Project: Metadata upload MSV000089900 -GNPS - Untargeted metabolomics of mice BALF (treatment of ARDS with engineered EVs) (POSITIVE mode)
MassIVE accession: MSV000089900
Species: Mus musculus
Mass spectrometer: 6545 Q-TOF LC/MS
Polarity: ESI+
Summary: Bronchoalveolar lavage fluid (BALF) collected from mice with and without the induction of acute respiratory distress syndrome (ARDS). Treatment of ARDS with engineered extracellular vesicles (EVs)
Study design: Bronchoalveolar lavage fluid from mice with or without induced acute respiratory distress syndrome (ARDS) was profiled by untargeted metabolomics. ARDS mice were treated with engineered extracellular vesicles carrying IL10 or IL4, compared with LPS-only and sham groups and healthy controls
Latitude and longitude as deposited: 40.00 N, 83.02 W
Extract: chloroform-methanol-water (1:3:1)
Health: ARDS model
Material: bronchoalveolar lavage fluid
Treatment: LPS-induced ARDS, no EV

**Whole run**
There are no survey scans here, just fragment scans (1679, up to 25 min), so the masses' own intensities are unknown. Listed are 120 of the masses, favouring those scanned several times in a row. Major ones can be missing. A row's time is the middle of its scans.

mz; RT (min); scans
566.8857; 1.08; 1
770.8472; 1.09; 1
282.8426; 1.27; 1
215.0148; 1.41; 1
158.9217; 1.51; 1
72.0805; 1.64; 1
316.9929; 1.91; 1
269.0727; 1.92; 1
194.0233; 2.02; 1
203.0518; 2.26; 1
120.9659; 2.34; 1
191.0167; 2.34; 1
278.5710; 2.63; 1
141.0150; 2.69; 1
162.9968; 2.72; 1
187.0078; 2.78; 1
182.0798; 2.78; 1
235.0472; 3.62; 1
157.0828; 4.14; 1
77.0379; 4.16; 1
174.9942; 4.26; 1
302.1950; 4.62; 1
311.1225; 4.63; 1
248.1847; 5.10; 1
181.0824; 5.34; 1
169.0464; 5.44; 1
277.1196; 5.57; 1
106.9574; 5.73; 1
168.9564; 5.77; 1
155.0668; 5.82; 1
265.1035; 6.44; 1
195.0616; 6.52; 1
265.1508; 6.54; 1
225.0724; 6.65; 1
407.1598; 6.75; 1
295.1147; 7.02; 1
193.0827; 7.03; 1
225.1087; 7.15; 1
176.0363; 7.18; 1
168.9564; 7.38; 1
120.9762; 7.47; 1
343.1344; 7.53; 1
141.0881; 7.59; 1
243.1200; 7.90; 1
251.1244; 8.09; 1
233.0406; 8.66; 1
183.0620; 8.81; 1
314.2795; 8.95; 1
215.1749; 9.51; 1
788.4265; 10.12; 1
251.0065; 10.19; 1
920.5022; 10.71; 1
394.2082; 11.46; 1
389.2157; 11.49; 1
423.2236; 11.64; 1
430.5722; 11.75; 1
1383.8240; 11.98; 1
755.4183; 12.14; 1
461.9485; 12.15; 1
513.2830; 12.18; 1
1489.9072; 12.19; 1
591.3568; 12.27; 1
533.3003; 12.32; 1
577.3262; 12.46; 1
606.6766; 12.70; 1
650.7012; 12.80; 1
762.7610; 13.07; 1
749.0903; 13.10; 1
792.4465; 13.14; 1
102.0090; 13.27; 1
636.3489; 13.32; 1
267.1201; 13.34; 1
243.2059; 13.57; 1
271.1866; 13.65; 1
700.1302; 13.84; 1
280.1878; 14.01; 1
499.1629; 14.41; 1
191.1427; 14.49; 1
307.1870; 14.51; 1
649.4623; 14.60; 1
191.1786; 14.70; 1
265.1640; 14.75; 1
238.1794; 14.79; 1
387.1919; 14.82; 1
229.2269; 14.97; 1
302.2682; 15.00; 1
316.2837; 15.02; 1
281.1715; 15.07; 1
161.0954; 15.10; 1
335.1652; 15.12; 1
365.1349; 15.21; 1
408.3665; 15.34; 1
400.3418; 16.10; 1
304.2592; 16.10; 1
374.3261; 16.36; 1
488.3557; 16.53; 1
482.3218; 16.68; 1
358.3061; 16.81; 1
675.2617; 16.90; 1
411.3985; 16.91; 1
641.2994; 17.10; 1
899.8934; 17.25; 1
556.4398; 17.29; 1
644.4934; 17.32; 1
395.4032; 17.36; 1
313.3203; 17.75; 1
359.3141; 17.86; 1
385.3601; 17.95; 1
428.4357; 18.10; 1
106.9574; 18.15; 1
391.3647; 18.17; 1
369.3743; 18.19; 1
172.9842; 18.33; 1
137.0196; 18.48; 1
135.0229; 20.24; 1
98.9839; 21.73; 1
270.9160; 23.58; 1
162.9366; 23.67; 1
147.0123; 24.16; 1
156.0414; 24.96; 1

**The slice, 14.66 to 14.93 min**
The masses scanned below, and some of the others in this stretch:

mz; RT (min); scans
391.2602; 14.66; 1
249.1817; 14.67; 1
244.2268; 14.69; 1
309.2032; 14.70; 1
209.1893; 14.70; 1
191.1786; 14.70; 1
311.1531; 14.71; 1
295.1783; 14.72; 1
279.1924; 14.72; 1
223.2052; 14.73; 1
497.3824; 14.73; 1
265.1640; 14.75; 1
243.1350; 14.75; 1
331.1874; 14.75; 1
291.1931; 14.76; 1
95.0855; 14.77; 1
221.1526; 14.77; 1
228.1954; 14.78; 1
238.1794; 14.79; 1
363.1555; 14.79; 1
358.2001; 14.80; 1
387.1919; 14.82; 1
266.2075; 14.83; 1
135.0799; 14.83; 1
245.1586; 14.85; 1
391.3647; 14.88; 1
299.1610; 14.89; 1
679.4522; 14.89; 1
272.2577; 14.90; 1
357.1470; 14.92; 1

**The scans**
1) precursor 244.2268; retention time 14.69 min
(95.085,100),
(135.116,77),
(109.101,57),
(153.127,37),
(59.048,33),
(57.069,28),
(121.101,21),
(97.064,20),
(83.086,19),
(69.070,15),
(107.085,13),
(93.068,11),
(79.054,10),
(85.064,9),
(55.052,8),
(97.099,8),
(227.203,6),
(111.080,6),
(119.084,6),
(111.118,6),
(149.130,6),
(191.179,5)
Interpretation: C14H30NO2+; most likely C14H26O2 as [M+NH4]+. No structure assigned. Estimated probability 0.80.
Annotated peaks: 57.069: C4H9+ (C10H21NO2 lost) | 59.048: C3H7O+ (C11H23NO lost) | 69.070: C5H9+ (C9H21NO2 lost) | 79.054: C6H7+ | 83.086: C6H11+ (C8H19NO2 lost) | 85.064: C5H9O+ (C9H21NO lost) | 93.068: C7H9+ | 95.085: C7H11+ | 97.064: C6H9O+ | 97.099: C7H13+ (C7H17NO2 lost) | 107.085: C8H11+ | 109.101: C8H13+ | 111.080: C7H11O+ | 111.118: C8H15+ (C6H15NO2 lost) | 119.084: C9H11+ | 121.101: C9H13+ | 191.179: C14H23+ (2 H2O + NH3 lost)

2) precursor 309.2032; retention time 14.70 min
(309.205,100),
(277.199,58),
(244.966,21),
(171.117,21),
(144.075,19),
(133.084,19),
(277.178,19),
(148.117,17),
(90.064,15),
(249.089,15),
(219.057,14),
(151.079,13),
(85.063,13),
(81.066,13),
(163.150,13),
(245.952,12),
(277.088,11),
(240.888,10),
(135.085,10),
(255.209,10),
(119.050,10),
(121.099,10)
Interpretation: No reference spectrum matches. No confident formula. Losses from the precursor: CH4O to 277.178.

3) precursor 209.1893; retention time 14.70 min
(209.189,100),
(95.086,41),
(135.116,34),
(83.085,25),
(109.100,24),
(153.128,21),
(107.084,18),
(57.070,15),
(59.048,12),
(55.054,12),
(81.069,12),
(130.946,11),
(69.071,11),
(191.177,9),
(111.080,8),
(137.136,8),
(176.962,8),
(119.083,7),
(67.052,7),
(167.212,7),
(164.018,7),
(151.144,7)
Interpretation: Elutes with scan 1, and the two masses fit one molecule, C14H26O2, as [M+NH4]+ there and [M+H-H2O]+ here. The ion is then C14H25O+.
Annotated peaks: 55.054: C4H7+ (C10H18O lost) | 57.070: C4H9+ (C10H16O lost) | 59.048: C3H7O+ (C11H18 lost) | 69.071: C5H9+ (C9H16O lost) | 81.069: C6H9+ (C8H16O lost) | 83.085: C6H11+ (C8H14O lost) | 95.086: C7H11+ (C7H14O lost) | 107.084: C8H11+ (C6H14O lost) | 109.100: C8H13+ (C6H12O lost) | 111.080: C7H11O+ (C7H14 lost) | 135.116: C10H15+ (C4H10O lost) | 153.128: C10H17O+ (C4H8 lost) | 191.177: C14H23+ (H2O lost) | 209.189: C14H25O+ (precursor)

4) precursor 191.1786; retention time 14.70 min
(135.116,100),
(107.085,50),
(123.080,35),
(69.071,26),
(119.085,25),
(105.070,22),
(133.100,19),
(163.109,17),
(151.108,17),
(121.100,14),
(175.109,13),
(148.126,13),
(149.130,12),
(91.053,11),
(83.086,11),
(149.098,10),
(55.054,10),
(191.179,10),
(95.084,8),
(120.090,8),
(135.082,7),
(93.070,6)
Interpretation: Appears at about the same time as scan 1, and together they fit one molecule, C14H26O2, as [M+NH4]+ there and [M+H-2H2O]+ here. The ion is then C14H23+.
Annotated peaks: 55.054: C4H7+ (C10H16 lost) | 69.071: C5H9+ (C9H14 lost) | 83.086: C6H11+ (C8H12 lost) | 91.053: C7H7+ (C7H16 lost) | 93.070: C7H9+ (C7H14 lost) | 95.084: C7H11+ (C7H12 lost) | 105.070: C8H9+ (C6H14 lost) | 107.085: C8H11+ (C6H12 lost) | 119.085: C9H11+ (C5H12 lost) | 121.100: C9H13+ (C5H10 lost) | 133.100: C10H13+ (C4H10 lost) | 135.116: C10H15+ (C4H8 lost) | 149.130: C11H17+ (C3H6 lost) | 191.179: C14H23+ (precursor)

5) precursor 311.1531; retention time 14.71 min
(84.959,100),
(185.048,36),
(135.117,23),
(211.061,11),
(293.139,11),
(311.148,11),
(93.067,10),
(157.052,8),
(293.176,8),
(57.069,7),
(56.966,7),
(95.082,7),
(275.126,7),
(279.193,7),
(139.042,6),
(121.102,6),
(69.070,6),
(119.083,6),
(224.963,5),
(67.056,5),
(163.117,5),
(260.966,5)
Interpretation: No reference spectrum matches. No confident formula. Losses from the precursor: H2O to 293.139.

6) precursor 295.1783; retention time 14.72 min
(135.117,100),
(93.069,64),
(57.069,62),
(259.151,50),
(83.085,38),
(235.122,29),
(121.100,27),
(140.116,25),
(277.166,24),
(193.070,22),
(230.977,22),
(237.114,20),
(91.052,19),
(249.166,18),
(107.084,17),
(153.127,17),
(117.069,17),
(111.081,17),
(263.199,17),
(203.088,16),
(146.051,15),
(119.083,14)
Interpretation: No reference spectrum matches. Tentative formulas, best first: C13H27O7+ 0.43. Losses from the precursor: H2O to 277.166.

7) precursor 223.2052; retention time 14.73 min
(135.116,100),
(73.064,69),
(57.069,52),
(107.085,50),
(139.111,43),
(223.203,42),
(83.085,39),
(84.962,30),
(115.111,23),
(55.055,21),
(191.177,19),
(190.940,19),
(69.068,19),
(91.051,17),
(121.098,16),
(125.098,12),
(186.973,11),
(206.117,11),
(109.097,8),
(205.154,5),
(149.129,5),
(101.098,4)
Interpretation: C15H27O+; most likely C15H26O as [M+H]+. No structure assigned. Estimated probability 0.93.
Annotated peaks: 55.055: C4H7+ (C11H20O lost) | 57.069: C4H9+ (C11H18O lost) | 69.068: C5H9+ (C10H18O lost) | 73.064: C4H9O+ (C11H18 lost) | 83.085: C6H11+ (C9H16O lost) | 107.085: C8H11+ (C7H16O lost) | 115.111: C7H15O+ (C8H12 lost) | 135.116: C10H15+ (C5H12O lost) | 139.111: C9H15O+ (C6H12 lost) | 191.177: C14H23+ (CH4O lost) | 223.203: C15H27O+ (precursor)
Structure candidates for C15H26O [M+H]+, most likely first: Cedrol, CC1CCC2C(C)(C)C3CC12CCC3(C)O 0.21 | 8-(3-methylbutan-2-yloxy)tricyclo[5.2.1.02,6]decane, CC(C)C(C)OC1CC2CC1C1CCCC21 0.08 | nerolidol, C=CC(C)(O)CCC=C(C)CCC=C(C)C 0.07 | something else 0.64

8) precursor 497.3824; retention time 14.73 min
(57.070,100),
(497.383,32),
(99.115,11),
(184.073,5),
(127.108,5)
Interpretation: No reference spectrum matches. No confident formula.

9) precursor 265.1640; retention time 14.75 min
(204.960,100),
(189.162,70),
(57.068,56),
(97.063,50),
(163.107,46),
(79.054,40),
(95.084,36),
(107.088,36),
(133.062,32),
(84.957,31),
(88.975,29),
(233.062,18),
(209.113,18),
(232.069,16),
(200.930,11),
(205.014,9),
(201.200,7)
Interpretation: Best ion formula, uncertain: C12H25O6+. This scan alone may not settle the call. Much of the strong signal is not assigned to this ion.

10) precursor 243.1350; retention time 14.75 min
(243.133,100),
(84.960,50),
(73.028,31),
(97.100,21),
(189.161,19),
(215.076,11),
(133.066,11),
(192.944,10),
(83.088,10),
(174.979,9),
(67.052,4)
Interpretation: The ion is C14H20NaO2+. Another ion of the same compound would help confirm this.

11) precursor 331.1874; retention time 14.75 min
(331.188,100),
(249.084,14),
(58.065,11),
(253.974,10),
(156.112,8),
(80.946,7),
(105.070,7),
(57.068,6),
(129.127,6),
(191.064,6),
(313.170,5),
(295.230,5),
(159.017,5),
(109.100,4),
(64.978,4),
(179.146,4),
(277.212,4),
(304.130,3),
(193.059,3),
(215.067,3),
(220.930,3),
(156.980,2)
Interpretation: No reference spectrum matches. No confident formula.

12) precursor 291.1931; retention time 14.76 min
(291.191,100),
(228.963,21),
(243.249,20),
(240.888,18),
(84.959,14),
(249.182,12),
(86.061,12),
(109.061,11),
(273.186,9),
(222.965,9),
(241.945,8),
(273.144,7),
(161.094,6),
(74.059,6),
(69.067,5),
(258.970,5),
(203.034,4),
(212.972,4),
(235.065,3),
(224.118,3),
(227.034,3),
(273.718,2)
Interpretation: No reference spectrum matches. No confident formula. Losses from the precursor: C2H2O to 249.182.

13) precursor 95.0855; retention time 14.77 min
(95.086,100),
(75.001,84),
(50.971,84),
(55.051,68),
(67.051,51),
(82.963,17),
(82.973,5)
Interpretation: The ion is C7H11+. This scan alone may not settle the call. Much of the strong signal is not assigned to this ion.

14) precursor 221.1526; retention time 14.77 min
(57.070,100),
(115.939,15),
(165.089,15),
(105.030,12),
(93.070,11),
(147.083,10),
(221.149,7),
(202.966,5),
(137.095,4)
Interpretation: Likely 2,6-Di-tert-butyl-1,4-benzoquinone, CC(C)(C)C1=CC(=O)C=C(C(C)(C)C)C1=O (C14H20O2, [M+H]+). Estimated probability 0.76. Likely class: Prenol lipids.
Annotated peaks: 57.070: C4H9+ (piece *C(C)(C)C) | 93.070: C7H9+ (C7H12O2 lost) | 137.095: C9H13O+ (C5H8O lost) | 165.089: C10H13O2+ (piece *C1=CC(=O)C=C(C(C)(C)C)C1=O)
Structure candidates for C14H20O2 [M+H]+, most likely first: 2,6-Di-tert-butyl-1,4-benzoquinone, CC(C)(C)C1=CC(=O)C=C(C(C)(C)C)C1=O 0.76 | CC(C)(C)C1=CC(=O)C(C(C)(C)C)=CC1=O 0.08 | something else 0.16

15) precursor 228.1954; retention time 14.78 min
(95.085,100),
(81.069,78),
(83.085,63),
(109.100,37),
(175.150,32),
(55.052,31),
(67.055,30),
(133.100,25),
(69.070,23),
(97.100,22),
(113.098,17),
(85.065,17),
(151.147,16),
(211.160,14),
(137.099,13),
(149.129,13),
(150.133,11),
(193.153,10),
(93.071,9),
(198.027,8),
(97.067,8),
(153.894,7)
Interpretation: The ion is C13H26NO2+. This scan alone may not settle the call. Estimated probability 0.94.
Annotated peaks: 55.052: C4H7+ (C9H19NO2 lost) | 67.055: C5H7+ (C8H19NO2 lost) | 69.070: C5H9+ (C8H17NO2 lost) | 81.069: C6H9+ (C7H17NO2 lost) | 83.085: C6H11+ (C7H15NO2 lost) | 85.065: C5H9O+ (C8H17NO lost) | 93.071: C7H9+ | 95.085: C7H11+ (C6H15NO2 lost) | 97.100: C7H13+ (C6H13NO2 lost) | 109.100: C8H13+ (C5H13NO2 lost) | 113.098: C7H13O+ (C6H13NO lost) | 133.100: C10H13+ | 151.147: C11H19+ (C2H7NO2 lost)

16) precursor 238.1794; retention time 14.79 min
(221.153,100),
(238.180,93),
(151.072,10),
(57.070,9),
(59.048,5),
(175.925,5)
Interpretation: Comes out with scan 14, and the two masses fit one molecule, C14H20O2, as [M+H]+ there and [M+NH4]+ here. The ion is then C14H24NO2+.
Annotated peaks: 57.070: C4H9+ (C10H15NO2 lost) | 59.048: C3H7O+ (C11H17NO lost) | 221.153: C14H21O2+ (NH3 lost) | 238.180: C14H24NO2+ (precursor)

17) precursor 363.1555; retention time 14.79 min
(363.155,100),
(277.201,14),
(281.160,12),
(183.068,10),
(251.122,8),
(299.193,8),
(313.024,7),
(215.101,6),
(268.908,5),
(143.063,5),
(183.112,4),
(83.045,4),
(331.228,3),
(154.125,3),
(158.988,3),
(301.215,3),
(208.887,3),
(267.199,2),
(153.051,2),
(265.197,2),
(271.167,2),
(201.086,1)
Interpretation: The ion is C21H24NaO4+. Another ion of the same compound would help confirm this.

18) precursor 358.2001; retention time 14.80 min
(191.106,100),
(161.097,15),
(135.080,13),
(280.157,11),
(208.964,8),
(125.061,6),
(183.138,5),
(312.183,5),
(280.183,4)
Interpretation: [M+NH4]+ of C21H24O4; best candidate, uncertain: Bisphenol A diglycidyl ether, CC(C)(c1ccc(OCC2CO2)cc1)c1ccc(OCC2CO2)cc1. Estimated probability 0.68. Likely class: Benzene and substituted derivatives.
Annotated peaks: 135.080: C9H11O+ | 161.097: C11H13O+ (C10H15NO3 lost) | 183.138: C11H19O2+ (C10H9NO2 lost) | 191.106: C12H15O2+ (C9H13NO2 lost)
Structure candidates for C21H24O4 [M+NH4]+, most likely first: Bisphenol A diglycidyl ether, CC(C)(c1ccc(OCC2CO2)cc1)c1ccc(OCC2CO2)cc1 0.68 | CC(C)(c1ccc(OCC2CO2)cc1)c1ccc(OC2COC2)cc1 0.04 | CC1(Oc2ccc(C(C)(C)c3ccc(OC4(C)CO4)cc3)cc2)CO1 0.03 | something else 0.25

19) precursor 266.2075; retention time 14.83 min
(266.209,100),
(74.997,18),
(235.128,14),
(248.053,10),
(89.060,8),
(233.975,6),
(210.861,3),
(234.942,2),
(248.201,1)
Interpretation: Best ion formula, uncertain: C14H29NNaO2+. Another ion of the same compound would help confirm this.

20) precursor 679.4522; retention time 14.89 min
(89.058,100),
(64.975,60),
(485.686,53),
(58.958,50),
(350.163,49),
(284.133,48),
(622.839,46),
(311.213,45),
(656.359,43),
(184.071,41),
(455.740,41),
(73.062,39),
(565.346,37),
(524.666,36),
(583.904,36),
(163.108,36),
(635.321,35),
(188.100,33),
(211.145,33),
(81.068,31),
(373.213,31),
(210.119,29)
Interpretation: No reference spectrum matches. No confident formula.

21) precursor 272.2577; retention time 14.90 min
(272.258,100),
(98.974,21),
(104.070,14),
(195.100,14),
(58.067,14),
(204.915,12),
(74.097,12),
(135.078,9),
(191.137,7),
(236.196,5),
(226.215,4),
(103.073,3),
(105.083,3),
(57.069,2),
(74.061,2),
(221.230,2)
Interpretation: The ion is C16H34NO2+. This scan alone may not settle the call.

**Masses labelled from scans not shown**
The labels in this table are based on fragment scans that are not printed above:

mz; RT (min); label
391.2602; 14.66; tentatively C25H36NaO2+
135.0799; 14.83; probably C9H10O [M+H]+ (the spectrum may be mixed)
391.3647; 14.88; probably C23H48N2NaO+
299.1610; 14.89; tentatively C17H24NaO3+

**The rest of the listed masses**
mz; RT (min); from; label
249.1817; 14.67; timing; probably [M+Na]+ of the molecule that gives 244.2268 (C14H26O2)
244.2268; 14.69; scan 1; probably C14H26O2 [M+NH4]+
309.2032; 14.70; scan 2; no label
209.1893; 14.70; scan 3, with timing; probably [M+H-H2O]+ of the molecule that gives 244.2268 (C14H26O2)
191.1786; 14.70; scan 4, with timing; probably [M+H-2H2O]+ of the molecule that gives 244.2268 (C14H26O2)
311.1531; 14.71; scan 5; no label
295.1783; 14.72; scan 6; no label
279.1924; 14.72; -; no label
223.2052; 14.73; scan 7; probably C15H26O [M+H]+
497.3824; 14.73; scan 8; no label
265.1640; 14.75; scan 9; tentatively C12H25O6+ (the spectrum may be mixed)
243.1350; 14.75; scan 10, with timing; probably [M+Na]+ of the molecule that gives 221.1526 (likely 2,6-Di-tert-butyl-1,4-benzoquinone), usually a lab contaminant
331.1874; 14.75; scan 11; no label
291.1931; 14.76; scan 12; no label
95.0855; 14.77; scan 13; probably C7H11+ (the spectrum may be mixed)
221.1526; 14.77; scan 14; likely 2,6-Di-tert-butyl-1,4-benzoquinone, C14H20O2 [M+H]+, usually a lab contaminant
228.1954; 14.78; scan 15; probably C13H26NO2+
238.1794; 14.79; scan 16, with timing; probably [M+NH4]+ of the molecule that gives 221.1526 (likely 2,6-Di-tert-butyl-1,4-benzoquinone), usually a lab contaminant
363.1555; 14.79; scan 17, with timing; probably [M+Na]+ of the molecule that gives 358.2001 (tentatively Bisphenol A diglycidyl ether), usually a lab contaminant
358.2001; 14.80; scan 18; tentatively Bisphenol A diglycidyl ether, C21H24O4 [M+NH4]+, usually a lab contaminant
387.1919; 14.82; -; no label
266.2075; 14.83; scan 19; tentatively C14H29NNaO2+
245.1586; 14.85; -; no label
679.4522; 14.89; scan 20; no label
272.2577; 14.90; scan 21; probably C16H34NO2+
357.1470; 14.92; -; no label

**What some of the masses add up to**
- At 14.69 min, 4 masses probably come from one molecule, C14H26O2: 244.2268 [M+NH4]+, 249.1817 [M+Na]+, 209.1893 [M+H-H2O]+ and 191.1786 [M+H-2H2O]+.
- At 14.77 min, 3 masses probably come from one molecule, likely 2,6-Di-tert-butyl-1,4-benzoquinone (C14H20O2), usually a lab contaminant: 221.1526 [M+H]+, 243.1350 [M+Na]+ and 238.1794 [M+NH4]+.
- At 14.80 min, 2 masses probably come from one molecule, tentatively Bisphenol A diglycidyl ether (C21H24O4), usually a lab contaminant: 358.2001 [M+NH4]+ and 363.1555 [M+Na]+.